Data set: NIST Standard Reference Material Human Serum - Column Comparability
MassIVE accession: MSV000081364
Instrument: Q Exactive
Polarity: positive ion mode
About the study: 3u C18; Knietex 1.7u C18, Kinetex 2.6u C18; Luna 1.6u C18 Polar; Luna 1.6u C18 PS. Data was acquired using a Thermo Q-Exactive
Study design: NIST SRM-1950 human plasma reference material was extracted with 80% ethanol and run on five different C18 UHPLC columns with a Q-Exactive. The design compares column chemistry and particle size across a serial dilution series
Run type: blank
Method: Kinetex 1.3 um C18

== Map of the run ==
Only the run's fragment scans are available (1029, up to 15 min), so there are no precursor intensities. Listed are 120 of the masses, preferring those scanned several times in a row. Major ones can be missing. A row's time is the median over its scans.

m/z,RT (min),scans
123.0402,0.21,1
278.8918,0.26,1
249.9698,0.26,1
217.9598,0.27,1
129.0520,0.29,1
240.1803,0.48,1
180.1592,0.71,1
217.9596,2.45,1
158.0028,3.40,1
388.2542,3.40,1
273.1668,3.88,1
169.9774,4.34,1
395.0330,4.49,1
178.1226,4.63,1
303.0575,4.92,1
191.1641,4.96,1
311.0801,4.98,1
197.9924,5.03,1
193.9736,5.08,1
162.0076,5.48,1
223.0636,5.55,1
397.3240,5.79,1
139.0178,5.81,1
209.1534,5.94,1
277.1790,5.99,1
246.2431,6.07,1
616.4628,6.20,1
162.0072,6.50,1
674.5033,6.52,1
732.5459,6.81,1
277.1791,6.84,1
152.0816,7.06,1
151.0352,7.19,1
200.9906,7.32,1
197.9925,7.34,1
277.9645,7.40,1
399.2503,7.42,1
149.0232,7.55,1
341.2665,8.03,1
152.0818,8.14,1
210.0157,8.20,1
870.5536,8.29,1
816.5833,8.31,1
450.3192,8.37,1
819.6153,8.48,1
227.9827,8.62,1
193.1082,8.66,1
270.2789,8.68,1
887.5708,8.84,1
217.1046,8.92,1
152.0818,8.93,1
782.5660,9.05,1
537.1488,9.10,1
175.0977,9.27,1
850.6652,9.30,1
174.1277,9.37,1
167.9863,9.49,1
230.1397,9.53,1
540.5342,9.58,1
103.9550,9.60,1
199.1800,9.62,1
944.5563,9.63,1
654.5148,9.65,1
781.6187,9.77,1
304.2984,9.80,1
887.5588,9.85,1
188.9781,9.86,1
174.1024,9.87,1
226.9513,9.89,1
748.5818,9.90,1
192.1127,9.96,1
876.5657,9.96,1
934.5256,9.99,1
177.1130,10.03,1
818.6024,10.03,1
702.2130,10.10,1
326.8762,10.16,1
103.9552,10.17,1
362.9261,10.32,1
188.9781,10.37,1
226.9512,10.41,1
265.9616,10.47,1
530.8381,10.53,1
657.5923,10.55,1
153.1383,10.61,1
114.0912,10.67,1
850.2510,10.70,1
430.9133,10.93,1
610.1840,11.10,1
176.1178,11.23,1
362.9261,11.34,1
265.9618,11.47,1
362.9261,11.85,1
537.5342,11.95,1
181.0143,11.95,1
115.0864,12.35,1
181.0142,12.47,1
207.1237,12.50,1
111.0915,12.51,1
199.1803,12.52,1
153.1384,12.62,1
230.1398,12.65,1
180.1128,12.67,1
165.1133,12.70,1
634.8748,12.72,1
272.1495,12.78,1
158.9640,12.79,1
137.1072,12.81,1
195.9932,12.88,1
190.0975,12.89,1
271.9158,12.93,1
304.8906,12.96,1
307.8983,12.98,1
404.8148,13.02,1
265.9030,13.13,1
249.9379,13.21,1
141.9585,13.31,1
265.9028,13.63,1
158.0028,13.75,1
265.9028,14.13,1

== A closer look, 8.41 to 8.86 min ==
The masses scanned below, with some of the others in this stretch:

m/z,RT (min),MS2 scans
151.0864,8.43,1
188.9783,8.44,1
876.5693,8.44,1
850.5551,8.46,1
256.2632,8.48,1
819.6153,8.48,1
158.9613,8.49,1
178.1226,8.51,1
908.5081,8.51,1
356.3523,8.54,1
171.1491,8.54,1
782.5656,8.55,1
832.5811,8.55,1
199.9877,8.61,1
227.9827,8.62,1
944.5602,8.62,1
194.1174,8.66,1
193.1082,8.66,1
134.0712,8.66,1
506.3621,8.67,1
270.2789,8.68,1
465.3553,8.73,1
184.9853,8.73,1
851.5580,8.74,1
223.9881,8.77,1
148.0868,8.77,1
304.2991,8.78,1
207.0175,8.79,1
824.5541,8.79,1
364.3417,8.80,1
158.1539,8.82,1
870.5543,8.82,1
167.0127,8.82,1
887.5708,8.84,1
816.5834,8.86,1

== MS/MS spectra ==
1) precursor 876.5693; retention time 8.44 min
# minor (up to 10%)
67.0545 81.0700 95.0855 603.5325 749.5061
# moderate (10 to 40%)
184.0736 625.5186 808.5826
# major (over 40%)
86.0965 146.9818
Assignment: Formula: undetermined. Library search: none.

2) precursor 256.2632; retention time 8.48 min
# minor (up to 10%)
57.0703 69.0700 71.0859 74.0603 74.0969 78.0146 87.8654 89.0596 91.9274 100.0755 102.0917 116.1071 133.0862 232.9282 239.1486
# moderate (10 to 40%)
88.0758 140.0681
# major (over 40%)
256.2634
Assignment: Ion formula probably C16H34NO+. Confidence 0.51.

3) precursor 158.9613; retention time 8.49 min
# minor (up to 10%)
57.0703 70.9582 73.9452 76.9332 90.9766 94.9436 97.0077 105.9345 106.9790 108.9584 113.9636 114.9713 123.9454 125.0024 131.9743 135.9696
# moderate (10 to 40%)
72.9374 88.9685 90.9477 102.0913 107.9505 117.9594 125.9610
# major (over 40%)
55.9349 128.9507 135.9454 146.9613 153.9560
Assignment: Likely salt cluster ion. Confidence 0.80.

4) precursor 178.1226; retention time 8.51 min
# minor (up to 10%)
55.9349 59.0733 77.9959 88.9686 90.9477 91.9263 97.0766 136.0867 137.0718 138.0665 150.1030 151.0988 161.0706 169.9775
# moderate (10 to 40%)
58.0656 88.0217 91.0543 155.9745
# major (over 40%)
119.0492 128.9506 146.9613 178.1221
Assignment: Precursor loses C3H9N to 119.0492. Assigned ions: 119.0492 C8H7O+, 91.0543 C7H7+, 58.0656 C3H8N+. The ion is C11H16NO+.

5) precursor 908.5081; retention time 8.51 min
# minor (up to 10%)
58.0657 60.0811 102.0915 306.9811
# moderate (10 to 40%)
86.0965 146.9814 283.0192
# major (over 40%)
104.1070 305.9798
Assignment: Formula: undetermined. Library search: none.

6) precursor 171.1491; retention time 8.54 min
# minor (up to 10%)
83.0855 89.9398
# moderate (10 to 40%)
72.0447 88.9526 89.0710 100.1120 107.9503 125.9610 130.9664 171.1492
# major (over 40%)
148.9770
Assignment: Assigned ions: 100.1120 C6H14N+, 89.0710 C3H9N2O+, 83.0855 C6H11+, 72.0447 C3H6NO+. Ion formula probably C9H19N2O+. Much of the strong signal is not assigned to this ion.

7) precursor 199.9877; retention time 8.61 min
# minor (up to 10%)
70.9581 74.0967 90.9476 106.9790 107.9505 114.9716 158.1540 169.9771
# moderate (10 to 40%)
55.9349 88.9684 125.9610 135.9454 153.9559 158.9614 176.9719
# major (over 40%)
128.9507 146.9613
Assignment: Likely inorganic or metal-containing ion. Confidence 0.80.

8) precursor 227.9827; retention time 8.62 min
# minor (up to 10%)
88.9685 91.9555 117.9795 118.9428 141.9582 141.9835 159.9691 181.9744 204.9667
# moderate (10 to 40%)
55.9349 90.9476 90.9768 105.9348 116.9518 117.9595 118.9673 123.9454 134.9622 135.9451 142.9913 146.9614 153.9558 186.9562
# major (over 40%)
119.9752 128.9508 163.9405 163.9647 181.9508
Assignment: Likely inorganic or metal-containing ion. Confidence 0.80.

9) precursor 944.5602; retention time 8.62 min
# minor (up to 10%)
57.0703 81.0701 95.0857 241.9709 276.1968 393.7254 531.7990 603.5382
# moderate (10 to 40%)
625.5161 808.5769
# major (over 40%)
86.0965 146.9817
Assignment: Formula: undetermined. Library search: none.

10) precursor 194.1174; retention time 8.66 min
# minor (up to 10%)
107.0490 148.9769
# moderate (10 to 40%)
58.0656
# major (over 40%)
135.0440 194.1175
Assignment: Precursor loses C3H9N to 135.0440. C11H16NO2+; most likely C11H16NO2 as [M]+. No structure assigned. Confidence 0.88.
Possible structures for C11H16NO2 [M]+ (probability): (4-carboxyphenyl)methyl-trimethylazanium, C[N+](C)(C)Cc1ccc(C(=O)O)cc1, p=0.56 | (3-carboxyphenyl)methyl-trimethylazanium, C[N+](C)(C)Cc1cccc(C(=O)O)c1, p=0.06 | not listed, p=0.38

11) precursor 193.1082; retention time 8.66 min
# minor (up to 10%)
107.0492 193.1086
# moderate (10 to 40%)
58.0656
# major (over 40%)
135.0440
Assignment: Ion formula probably C9H13N4O+. This spectrum alone may not be enough to confirm it.

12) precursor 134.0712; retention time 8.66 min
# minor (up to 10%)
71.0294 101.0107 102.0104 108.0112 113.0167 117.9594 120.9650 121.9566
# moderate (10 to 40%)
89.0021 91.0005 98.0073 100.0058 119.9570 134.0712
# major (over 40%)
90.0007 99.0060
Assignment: The ion is C7H8N3+. A better scan would help confirm this. Much of the strong signal is not assigned to this ion.

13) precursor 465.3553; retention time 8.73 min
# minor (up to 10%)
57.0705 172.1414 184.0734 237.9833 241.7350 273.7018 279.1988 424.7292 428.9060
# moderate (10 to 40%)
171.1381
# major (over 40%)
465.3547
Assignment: Ion formula probably C28H49O5+. Confidence 0.63.
Possible structures for C28H48O5 [M+H]+ (probability): 2-[2-[2-(4-octylphenoxy)ethoxy]ethoxy]ethyl octanoate, CCCCCCCCc1ccc(OCCOCCOCCOC(=O)CCCCCCC)cc1, p=0.46 | not listed, p=0.54

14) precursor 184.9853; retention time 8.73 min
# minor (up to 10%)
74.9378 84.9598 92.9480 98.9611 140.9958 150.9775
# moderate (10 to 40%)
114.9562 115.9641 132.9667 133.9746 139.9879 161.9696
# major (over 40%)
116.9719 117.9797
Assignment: Likely inorganic or metal-containing ion. Confidence 0.80.

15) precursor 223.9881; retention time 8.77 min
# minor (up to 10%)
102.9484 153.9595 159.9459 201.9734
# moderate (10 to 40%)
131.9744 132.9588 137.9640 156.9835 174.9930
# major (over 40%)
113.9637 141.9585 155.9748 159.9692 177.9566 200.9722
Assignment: Likely inorganic or metal-containing ion. Confidence 0.80.

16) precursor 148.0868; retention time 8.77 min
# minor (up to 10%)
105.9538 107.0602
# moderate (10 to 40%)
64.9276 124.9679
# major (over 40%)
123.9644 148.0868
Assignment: Ion formula probably C8H10N3+. A better scan would help confirm this. Much of the strong signal is not assigned to this ion.

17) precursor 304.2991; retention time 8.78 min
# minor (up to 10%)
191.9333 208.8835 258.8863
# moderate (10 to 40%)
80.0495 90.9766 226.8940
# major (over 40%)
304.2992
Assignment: Cetylpyridinium, CCCCCCCCCCCCCCCC[n+]1ccccc1 or a close isomer (C21H38N, [M]+).

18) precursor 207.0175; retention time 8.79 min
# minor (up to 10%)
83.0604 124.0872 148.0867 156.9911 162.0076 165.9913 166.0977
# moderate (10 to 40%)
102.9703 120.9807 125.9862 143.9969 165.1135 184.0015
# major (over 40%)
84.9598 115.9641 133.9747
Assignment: Likely inorganic or metal-containing ion. Confidence 0.80.

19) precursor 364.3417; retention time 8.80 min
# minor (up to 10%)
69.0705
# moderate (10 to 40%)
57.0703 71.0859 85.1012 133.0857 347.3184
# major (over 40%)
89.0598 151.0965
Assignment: Assigned ions: 151.0965 C6H15O4+, 85.1012 C6H13+, 71.0859 C5H11+, 69.0705 C5H9+, 57.0703 C4H9+. Tentatively 2-[2-(2-tetradecoxyethoxy)ethoxy]ethanol, CCCCCCCCCCCCCCOCCOCCOCCO or a related isomer (C20H42O4, [M+NH4]+). Confidence 0.59. Class: Organooxygen compounds.

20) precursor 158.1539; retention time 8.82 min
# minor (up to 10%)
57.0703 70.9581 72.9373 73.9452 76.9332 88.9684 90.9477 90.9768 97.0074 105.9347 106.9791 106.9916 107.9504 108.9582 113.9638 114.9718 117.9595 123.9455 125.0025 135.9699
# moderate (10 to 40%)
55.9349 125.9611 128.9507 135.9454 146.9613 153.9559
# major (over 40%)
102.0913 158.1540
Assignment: Precursor loses C4H8 to 102.0913. C9H20NO+; most likely C9H19NO as [M+H]+. No structure assigned.

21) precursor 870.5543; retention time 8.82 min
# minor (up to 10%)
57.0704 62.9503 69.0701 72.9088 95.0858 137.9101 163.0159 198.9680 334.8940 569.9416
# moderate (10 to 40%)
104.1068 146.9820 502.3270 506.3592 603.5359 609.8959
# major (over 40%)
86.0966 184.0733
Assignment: Formula: undetermined. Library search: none.

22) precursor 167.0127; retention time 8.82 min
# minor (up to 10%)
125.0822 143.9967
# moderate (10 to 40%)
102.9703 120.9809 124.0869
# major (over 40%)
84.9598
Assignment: Likely inorganic or metal-containing ion. Confidence 0.80.

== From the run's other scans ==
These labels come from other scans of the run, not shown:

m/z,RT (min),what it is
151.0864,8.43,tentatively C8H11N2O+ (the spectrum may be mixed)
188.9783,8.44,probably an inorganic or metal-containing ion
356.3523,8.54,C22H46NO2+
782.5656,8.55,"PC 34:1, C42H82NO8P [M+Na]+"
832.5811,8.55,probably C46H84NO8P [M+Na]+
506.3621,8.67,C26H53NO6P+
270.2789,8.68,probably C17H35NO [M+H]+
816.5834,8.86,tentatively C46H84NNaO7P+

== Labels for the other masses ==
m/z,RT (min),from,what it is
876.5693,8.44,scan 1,unknown
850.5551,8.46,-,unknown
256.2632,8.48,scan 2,tentatively C16H34NO+
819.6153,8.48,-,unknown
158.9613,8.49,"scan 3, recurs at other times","probably a salt cluster ion (perhaps background, or a peak's tail)"
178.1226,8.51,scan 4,probably C11H16NO+
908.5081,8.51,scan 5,unknown
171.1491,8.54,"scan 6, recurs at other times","tentatively C9H19N2O+ (the spectrum may be mixed) (perhaps background, or a peak's tail)"
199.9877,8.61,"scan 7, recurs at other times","probably an inorganic or metal-containing ion (perhaps background, or a peak's tail)"
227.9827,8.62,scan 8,probably an inorganic or metal-containing ion
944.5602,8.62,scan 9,unknown
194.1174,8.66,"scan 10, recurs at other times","probably C11H16NO2 [M]+ (perhaps background, or a peak's tail)"
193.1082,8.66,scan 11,tentatively C9H13N4O+
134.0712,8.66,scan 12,probably C7H8N3+ (the spectrum may be mixed)
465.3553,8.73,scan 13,tentatively C28H49O5+
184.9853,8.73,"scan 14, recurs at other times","probably an inorganic or metal-containing ion (perhaps background, or a peak's tail)"
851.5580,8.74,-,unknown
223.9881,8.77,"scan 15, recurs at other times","probably an inorganic or metal-containing ion (perhaps background, or a peak's tail)"
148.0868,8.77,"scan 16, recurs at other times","tentatively C8H10N3+ (the spectrum may be mixed) (perhaps background, or a peak's tail)"
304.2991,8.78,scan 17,"likely Cetylpyridinium or an isomer, C21H38N [M]+, usually a lab contaminant"
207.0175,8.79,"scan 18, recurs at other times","probably an inorganic or metal-containing ion (perhaps background, or a peak's tail)"
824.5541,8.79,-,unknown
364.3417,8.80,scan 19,"tentatively 2-[2-(2-tetradecoxyethoxy)ethoxy]ethanol or an isomer, C20H42O4 [M+NH4]+, usually a lab contaminant"
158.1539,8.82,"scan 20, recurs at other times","probably C9H19NO [M+H]+ (perhaps background, or a peak's tail)"
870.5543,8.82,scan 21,unknown
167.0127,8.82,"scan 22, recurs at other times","probably an inorganic or metal-containing ion (perhaps background, or a peak's tail)"
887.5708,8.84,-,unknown